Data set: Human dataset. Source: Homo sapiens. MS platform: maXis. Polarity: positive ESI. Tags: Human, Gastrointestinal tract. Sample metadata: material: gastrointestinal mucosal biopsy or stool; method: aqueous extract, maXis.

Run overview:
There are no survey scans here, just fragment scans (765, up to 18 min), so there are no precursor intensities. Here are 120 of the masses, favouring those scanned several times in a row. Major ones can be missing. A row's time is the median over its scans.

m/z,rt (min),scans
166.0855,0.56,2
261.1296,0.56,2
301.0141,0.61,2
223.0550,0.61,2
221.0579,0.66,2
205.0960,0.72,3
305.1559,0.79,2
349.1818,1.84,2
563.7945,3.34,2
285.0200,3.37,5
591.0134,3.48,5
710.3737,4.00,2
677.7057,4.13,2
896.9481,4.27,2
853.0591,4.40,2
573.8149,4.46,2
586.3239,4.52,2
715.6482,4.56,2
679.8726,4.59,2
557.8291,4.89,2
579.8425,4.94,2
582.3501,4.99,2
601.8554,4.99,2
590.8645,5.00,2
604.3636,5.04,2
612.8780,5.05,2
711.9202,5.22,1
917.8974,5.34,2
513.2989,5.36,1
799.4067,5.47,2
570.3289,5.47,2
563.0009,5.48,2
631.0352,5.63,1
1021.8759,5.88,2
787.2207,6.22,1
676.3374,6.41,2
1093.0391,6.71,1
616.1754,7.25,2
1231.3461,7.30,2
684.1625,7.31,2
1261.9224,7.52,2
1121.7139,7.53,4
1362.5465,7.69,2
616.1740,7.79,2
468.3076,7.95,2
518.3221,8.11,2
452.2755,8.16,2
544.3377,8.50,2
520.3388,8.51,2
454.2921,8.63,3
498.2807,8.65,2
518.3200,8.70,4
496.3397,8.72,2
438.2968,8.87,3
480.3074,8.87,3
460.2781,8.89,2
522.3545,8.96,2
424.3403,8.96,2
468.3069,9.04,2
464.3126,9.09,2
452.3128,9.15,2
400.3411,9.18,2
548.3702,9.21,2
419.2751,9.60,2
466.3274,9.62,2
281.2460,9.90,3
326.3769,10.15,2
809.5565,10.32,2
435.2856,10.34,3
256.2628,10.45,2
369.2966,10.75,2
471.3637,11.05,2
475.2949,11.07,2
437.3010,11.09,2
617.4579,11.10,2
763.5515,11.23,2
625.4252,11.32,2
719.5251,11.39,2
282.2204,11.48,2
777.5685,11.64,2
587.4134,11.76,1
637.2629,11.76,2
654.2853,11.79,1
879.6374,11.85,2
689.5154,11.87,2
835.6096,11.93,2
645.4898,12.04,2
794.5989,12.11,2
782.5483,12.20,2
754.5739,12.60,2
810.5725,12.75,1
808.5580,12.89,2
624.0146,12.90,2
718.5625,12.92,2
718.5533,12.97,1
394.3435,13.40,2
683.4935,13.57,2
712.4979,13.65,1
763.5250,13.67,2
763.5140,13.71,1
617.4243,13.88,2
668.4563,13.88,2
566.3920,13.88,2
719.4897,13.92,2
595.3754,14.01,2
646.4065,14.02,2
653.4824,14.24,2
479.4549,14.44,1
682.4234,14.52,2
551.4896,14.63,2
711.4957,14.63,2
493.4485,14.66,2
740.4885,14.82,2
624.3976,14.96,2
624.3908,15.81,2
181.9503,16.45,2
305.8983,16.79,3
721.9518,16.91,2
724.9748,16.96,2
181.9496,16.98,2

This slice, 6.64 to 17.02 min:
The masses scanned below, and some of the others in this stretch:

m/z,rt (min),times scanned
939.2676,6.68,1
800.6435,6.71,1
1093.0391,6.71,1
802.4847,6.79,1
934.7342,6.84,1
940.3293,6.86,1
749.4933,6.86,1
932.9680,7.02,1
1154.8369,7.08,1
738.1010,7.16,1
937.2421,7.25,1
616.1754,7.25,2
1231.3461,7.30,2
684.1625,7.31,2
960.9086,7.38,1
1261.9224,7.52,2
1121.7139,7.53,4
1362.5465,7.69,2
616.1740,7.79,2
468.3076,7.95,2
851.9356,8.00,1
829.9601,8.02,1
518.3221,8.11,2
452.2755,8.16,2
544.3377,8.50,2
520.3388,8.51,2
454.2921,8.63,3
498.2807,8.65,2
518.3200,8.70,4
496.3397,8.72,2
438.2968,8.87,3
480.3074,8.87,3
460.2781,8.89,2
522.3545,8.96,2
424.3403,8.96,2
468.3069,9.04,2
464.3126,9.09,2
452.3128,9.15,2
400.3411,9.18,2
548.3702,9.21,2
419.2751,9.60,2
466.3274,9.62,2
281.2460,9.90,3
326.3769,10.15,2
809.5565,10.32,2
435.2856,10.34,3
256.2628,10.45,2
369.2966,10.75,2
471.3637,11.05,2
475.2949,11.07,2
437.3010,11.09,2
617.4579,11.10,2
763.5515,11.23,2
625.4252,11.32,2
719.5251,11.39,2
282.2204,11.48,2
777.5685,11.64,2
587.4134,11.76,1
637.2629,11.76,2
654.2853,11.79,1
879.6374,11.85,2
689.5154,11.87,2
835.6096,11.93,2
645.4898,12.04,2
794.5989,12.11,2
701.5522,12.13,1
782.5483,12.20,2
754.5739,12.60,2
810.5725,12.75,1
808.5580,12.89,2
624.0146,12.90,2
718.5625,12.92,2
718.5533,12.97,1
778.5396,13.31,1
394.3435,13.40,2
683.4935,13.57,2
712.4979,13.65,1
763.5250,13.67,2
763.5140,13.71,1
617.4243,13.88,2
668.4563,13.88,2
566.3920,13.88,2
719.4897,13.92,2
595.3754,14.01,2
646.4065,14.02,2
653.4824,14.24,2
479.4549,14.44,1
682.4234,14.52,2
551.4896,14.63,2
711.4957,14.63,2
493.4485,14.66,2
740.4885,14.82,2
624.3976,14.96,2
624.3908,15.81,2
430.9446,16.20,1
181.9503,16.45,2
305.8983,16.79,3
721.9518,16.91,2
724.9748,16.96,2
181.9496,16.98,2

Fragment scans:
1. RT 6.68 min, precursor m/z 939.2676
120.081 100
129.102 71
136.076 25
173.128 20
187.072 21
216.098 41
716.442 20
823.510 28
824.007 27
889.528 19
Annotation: Low-mass fragments fit 136.076 C8H10NO+, 120.081 C8H10N+. Commonly read as 136.076 (tyrosine immonium), 120.081 (phenylalanine immonium), though other structures fit.

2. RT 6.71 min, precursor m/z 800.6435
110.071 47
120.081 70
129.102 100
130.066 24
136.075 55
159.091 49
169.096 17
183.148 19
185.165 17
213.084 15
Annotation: Low-mass fragments fit 130.066 C9H8N+, 120.081 C8H10N+. Commonly read as 130.066 (indole methylene), 120.081 (phenylalanine immonium), though other structures fit.

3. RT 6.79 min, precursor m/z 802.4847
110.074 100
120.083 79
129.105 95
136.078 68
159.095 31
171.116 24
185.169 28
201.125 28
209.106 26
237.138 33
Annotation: Unknown.

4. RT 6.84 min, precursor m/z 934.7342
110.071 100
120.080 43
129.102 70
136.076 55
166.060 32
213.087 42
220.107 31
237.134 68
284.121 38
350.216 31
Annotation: Low-mass fragments fit 120.080 C8H10N+. Commonly read as 120.080 (phenylalanine immonium), though other structures fit.

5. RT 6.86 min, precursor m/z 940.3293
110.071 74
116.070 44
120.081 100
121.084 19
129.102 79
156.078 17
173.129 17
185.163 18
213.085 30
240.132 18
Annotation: Low-mass fragments fit 120.081 C8H10N+, 116.070 C5H10NO2+. Commonly read as 120.081 (phenylalanine immonium), though other structures fit.

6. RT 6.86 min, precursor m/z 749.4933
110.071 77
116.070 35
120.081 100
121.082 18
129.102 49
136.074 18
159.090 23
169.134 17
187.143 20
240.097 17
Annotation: Low-mass fragments fit 120.081 C8H10N+, 116.070 C5H10NO2+. Commonly read as 120.081 (phenylalanine immonium), though other structures fit.

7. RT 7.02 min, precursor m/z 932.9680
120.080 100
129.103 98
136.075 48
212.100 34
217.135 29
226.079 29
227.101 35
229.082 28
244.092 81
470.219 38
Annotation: Low-mass fragments fit 129.103 C6H13N2O+, 120.080 C8H10N+. Commonly read as 120.080 (phenylalanine immonium), though other structures fit.

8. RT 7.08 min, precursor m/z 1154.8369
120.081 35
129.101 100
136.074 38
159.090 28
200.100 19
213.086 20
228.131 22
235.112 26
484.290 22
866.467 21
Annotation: Low-mass fragments fit 120.081 C8H10N+. Commonly read as 120.081 (phenylalanine immonium), though other structures fit.

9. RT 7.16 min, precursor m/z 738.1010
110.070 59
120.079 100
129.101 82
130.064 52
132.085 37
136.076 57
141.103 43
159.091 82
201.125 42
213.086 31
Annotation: Low-mass fragments fit 141.103 C7H13N2O+, 136.076 C8H10NO+. Commonly read as 136.076 (tyrosine immonium), though other structures fit.

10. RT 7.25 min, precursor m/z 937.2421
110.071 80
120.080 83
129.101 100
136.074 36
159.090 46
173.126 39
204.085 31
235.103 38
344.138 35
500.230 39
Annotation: Low-mass fragments fit 120.080 C8H10N+. Commonly read as 120.080 (phenylalanine immonium), though other structures fit.

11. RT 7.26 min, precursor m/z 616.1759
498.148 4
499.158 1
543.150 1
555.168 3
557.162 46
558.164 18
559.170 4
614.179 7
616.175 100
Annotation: Ranked ion formulas (unconfirmed): C28H30N3O13+, score 0.23.

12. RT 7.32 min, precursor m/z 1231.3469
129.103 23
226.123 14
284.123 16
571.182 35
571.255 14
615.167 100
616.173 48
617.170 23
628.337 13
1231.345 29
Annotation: Low-mass fragments fit 129.103 C6H13N2O+.

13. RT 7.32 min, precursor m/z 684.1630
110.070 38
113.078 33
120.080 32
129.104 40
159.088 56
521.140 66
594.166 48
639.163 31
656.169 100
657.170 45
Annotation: Mass differences fit CO to 656.169. Low-mass fragments fit 120.080 C8H10N+. Commonly read as 120.080 (phenylalanine immonium), though other structures fit.

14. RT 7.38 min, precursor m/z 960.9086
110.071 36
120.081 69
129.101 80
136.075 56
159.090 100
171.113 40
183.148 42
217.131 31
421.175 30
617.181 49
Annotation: Low-mass fragments fit 120.081 C8H10N+. Commonly read as 120.081 (phenylalanine immonium), though other structures fit.

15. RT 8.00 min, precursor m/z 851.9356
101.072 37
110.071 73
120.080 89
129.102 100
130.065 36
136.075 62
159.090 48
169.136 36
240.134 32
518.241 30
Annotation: Low-mass fragments fit 130.065 C9H8N+. Commonly read as 130.065 (indole methylene), though other structures fit.

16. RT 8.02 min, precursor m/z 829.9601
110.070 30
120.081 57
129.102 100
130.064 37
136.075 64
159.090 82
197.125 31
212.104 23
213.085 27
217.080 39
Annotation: Low-mass fragments fit 120.081 C8H10N+. Commonly read as 120.081 (phenylalanine immonium), though other structures fit.

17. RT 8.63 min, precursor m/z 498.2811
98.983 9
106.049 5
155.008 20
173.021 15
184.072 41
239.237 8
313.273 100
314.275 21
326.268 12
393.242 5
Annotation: Likely the lipid LPS 16:0 (C22H44NO9P, [M+H]+). Estimated probability 0.88.
Peak formulas, by exact mass:
- 98.983 H4O4P+
- 106.049 C3H8NO3+
- 184.072 C5H15NO4P+
- 239.237 C16H31O+
- 313.273 C19H37O3+
- 326.268 C19H36NO3+
- 393.242 C19H38O6P+

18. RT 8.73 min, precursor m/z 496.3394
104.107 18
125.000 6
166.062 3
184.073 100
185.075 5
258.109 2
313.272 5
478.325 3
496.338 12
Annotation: Lipid: LPC 16:0 (C24H50NO7P, [M+H]+).
Peak formulas, by exact mass:
- 104.107 C5H14NO+
- 125.000 C2H6O4P+
- 184.073 C5H15NO4P+
- 313.272 C19H37O3+
- 496.338 precursor

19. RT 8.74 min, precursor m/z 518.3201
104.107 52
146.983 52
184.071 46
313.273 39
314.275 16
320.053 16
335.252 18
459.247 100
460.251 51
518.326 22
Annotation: Elutes with scan 18, and together they fit one molecule, C24H50NO7P, as [M+H]+ there and [M+Na]+ here. Likely the lipid LPC 16:0 (C24H50NO7P, [M+Na]+). Estimated probability 0.76.
Peak formulas, by exact mass:
- 104.107 C5H14NO+
- 313.273 C19H37O3+
- 459.247 C21H41NaO7P+
- 518.326 precursor

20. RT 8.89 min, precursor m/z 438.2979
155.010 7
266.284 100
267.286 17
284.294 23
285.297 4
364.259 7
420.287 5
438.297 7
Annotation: [M+H]+ of LPE O-16:1, C21H44NO6P; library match, given at the level the spectrum supports.
Peak formulas, by exact mass:
- 155.010 C3H8O5P+
- 266.284 C18H36N+
- 284.294 C18H38NO+
- 364.259 C18H39NO4P+
- 420.287 C21H43NO5P+
- 438.297 precursor

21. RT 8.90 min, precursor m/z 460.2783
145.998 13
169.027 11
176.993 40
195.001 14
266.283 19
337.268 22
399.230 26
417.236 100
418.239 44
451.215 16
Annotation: Comes out with scan 20, and the two masses fit one molecule, C21H44NO6P, as [M+H]+ there and [M+Na]+ here. Likely the lipid LPE O-16:1 (C21H44NO6P, [M+Na]+). Estimated probability 0.76.
Peak formulas, by exact mass:
- 145.998 C2H6NNaO3P+
- 195.001 C3H9NaO6P+
- 266.283 C18H36N+
- 337.268 C19H38NaO3+
- 417.236 C19H39NaO6P+

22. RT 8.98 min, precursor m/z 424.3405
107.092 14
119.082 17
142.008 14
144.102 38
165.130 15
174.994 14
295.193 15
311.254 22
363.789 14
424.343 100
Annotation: The ion is C25H46NO4+. This scan alone may not settle the call. Some main peaks are unassigned, so the spectrum may be mixed.

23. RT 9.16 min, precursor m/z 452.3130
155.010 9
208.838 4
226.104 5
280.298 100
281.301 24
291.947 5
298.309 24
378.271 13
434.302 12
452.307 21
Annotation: Ion formula probably C22H47NO6P+. Estimated probability 0.79.
Peak formulas, by exact mass:
- 155.010 C3H8O5P+
- 280.298 C19H38N+
- 298.309 C19H40NO+
- 434.302 C22H45NO5P+
- 452.307 precursor

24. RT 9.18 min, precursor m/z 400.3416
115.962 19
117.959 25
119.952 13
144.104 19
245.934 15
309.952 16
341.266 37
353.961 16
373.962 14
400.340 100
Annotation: Ion formula probably C23H46NO4+. Some main peaks are unassigned, so the spectrum may be mixed.

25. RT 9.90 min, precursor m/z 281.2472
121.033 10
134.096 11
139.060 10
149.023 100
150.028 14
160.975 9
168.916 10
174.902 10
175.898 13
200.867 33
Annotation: Ion formula probably C18H33O2+. Some main peaks are unassigned, so the spectrum may be mixed.

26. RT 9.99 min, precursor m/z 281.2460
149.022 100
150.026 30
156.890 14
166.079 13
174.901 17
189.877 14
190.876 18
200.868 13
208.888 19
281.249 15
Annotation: Ion formula probably C18H33O2+. This scan alone may not settle the call. Some main peaks are unassigned, so the spectrum may be mixed.

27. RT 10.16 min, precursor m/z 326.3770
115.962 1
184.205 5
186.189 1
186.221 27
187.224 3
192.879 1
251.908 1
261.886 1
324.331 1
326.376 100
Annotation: [M]+ of C22H48N; a weak lead is Didecyl-dimethylammonium, CCCCCCCCCC[N+](C)(C)CCCCCCCCCC or something close to it. Estimated probability 0.58.
Peak formulas, by exact mass:
- 184.205 C12H26N+
- 186.221 C12H28N+
- 326.376 precursor

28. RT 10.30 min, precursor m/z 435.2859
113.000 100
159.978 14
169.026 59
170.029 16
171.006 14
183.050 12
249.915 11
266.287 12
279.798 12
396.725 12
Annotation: Ion formula probably C22H44O6P+.

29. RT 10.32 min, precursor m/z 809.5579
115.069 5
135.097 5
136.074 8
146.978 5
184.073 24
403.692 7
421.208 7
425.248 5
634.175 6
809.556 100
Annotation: Unknown.

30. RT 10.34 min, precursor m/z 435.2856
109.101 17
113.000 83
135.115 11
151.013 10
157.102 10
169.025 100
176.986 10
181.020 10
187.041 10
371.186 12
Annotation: Likely formula C22H43O6P ([M+H]+, ion C22H44O6P+). This scan alone may not settle the call. Estimated probability 0.91.
Candidates for C22H43O6P [M+H]+, with the chance of each:
- CCCCCCCCC=CCCCCCCC=COCC(O)COP(=O)(O)OC (in silico), p=0.13
- not listed, p=0.87
Peak formulas, by exact mass:
- 109.101 C8H13+
- 113.000 CH6O4P+
- 135.115 C10H15+
- 157.102 C12H13+
- 169.025 C4H10O5P+

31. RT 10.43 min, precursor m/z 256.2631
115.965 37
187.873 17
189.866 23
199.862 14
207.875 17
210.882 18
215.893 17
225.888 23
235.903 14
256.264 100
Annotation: Ion formula probably C16H34NO+. This scan alone may not settle the call. Some main peaks are unassigned, so the spectrum may be mixed.

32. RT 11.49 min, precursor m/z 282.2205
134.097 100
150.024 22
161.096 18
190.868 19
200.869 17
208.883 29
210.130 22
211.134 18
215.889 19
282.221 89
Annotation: [M+H]+ of C20H27N; a weak lead is DBDPA, CC(C)(C)c1ccc(Nc2ccc(C(C)(C)C)cc2)cc1 or something close to it.

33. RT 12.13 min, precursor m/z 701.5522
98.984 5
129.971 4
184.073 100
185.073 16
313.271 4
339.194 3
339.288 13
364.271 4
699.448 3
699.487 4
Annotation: Tentatively the lipid SM 34:2;O2 (C39H77N2O6P, [M+H]+). Estimated probability 0.66.
Peak formulas, by exact mass:
- 98.984 H4O4P+
- 184.073 C5H15NO4P+
- 313.271 C19H37O3+
- 339.288 C21H39O3+

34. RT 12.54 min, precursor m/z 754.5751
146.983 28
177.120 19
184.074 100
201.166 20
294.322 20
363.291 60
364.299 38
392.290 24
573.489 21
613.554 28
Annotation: Ion formula probably C43H81NO7P+. Estimated probability 0.61.
Peak formulas, by exact mass:
- 146.983 C4H4O4P+
- 392.290 C20H43NO4P+
- 613.554 C41H73O3+

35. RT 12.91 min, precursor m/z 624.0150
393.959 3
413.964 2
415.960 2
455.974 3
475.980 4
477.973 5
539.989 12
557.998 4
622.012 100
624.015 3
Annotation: Likely inorganic or metal-containing ion. Estimated probability 0.80.

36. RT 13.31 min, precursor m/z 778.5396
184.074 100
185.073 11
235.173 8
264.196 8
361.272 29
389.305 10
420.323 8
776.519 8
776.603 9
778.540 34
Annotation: Likely formula C44H76NO8P ([M+H]+, ion C44H77NO8P+). Estimated probability 0.77.
Peak formulas, by exact mass:
- 264.196 C16H26NO2+
- 361.272 C23H37O3+
- 389.305 C25H41O3+
- 778.540 precursor

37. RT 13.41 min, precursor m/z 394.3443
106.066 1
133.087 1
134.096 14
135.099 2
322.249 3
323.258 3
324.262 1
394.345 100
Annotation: Tentatively DODPA, CC(C)(C)CC(C)(C)c1ccc(Nc2ccc(C(C)(C)CC(C)(C)C)cc2)cc1 (C28H43N, [M+H]+). Estimated probability 0.57.
Candidates for C28H43N [M+H]+, with the chance of each:
- DODPA, CC(C)(C)CC(C)(C)c1ccc(Nc2ccc(C(C)(C)CC(C)(C)C)cc2)cc1, p=0.57
- CCCCCC(C)(C)c1ccc(Nc2ccc(C(C)(C)CCCCC)cc2)cc1, p=0.12
- CCC(C)(C)C(C)(C)c1ccc(Nc2ccc(C(C)(C)C(C)(C)CC)cc2)cc1, p=0.04
- not listed, p=0.27
Peak formulas, by exact mass:
- 106.066 C7H8N+
- 134.096 C9H12N+
- 322.249 C23H32N+
- 394.345 precursor

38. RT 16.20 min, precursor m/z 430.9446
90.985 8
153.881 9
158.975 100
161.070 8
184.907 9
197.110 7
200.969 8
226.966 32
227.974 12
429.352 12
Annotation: Ion formula probably C17H14BrCl2O4+. Estimated probability 0.52.
Peak formulas, by exact mass:
- 158.975 C7H5Cl2+
- 226.966 C10H5Cl2O2+

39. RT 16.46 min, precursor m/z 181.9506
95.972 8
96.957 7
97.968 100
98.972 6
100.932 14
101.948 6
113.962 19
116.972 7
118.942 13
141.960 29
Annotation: Likely inorganic or metal-containing ion. Estimated probability 0.80.

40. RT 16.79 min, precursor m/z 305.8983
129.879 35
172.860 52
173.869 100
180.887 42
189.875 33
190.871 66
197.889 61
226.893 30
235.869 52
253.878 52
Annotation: Likely inorganic or metal-containing ion. This scan alone may not settle the call. Estimated probability 0.78.

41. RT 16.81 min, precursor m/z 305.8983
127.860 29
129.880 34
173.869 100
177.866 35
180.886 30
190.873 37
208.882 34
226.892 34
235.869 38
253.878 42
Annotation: Likely inorganic or metal-containing ion. This scan alone may not settle the call. Estimated probability 0.77.

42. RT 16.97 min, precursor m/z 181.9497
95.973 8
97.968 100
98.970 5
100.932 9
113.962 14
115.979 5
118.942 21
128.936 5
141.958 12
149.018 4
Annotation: Likely inorganic or metal-containing ion. Estimated probability 0.80.

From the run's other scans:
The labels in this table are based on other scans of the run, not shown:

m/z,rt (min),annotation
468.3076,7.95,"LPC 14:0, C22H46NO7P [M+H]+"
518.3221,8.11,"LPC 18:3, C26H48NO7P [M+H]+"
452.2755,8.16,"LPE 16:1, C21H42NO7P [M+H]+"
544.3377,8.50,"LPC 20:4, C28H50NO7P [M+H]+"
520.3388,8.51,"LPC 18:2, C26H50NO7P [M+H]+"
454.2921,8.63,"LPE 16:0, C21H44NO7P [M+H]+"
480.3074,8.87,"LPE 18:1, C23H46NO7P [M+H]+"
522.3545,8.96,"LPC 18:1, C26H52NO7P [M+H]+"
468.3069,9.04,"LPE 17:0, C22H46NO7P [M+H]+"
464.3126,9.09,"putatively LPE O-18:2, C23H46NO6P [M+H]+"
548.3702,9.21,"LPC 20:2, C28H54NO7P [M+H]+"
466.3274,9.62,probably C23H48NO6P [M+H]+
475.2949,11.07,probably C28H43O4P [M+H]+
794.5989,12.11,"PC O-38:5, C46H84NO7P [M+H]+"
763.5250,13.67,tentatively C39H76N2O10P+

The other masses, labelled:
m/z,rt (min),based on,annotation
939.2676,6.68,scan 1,no label
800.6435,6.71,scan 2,no label
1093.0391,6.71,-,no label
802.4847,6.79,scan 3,no label
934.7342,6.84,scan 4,no label
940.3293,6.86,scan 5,no label
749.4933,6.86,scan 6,no label
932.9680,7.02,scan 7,no label
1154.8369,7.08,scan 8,no label
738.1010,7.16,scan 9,no label
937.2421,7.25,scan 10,no label
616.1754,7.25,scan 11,no label
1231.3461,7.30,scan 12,no label
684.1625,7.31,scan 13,no label
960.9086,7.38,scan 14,no label
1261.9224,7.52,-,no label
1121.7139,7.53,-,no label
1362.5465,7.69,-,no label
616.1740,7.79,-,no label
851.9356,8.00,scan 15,no label
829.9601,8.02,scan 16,no label
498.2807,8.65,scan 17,"likely LPS 16:0, C22H44NO9P [M+H]+"
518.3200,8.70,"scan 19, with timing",probably [M+Na]+ of the molecule that gives 496.3397 (LPC 16:0)
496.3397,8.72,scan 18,"LPC 16:0, C24H50NO7P [M+H]+"
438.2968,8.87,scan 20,"putatively LPE O-16:1, C21H44NO6P [M+H]+"
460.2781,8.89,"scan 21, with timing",probably [M+Na]+ of the molecule that gives 438.2968 (putatively LPE O-16:1)
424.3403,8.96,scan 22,probably C25H46NO4+ (the spectrum may be mixed)
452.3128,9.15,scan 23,tentatively C22H47NO6P+
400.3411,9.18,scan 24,tentatively C23H46NO4+ (the spectrum may be mixed)
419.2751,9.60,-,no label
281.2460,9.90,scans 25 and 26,tentatively C18H33O2+ (the spectrum may be mixed)
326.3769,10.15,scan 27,"tentatively Didecyl-dimethylammonium or an isomer, C22H48N [M]+, usually a lab contaminant"
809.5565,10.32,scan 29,no label
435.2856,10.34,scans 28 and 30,probably C22H43O6P [M+H]+
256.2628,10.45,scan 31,tentatively C16H34NO+ (the spectrum may be mixed)
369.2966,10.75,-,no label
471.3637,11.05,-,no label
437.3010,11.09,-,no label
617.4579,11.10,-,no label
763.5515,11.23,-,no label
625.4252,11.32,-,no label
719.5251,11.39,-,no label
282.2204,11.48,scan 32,"tentatively DBDPA or an isomer, C20H27N [M+H]+, usually a lab contaminant"
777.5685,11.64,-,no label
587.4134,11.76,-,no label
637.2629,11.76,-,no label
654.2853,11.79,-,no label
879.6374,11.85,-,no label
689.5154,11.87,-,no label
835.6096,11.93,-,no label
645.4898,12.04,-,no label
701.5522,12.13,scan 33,"tentatively SM 34:2;O2, C39H77N2O6P [M+H]+"
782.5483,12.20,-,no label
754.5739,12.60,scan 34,tentatively C43H81NO7P+
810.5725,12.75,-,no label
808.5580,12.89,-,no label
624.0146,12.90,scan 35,probably an inorganic or metal-containing ion
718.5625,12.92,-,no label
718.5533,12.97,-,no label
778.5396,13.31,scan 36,probably C44H76NO8P [M+H]+
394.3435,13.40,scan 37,"tentatively DODPA, C28H43N [M+H]+, usually a lab contaminant"
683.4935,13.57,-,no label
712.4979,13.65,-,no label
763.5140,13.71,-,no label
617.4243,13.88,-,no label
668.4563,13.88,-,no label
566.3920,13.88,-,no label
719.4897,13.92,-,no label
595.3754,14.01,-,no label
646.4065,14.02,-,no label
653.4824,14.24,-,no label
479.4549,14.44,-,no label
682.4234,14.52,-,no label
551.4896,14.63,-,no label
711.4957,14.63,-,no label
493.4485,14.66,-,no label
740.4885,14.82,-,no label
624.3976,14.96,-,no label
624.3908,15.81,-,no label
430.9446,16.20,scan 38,tentatively C17H14BrCl2O4+
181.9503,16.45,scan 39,probably an inorganic or metal-containing ion
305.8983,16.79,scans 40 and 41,probably an inorganic or metal-containing ion
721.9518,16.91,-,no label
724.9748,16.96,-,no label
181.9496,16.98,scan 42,probably an inorganic or metal-containing ion

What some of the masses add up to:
- At 8.72 min, 2 masses probably come from one molecule, LPC 16:0 (C24H50NO7P): 496.3397 [M+H]+ and 518.3200 [M+Na]+.
- At 8.87 min, 2 masses probably come from one molecule, putatively LPE O-16:1 (C21H44NO6P): 438.2968 [M+H]+ and 460.2781 [M+Na]+.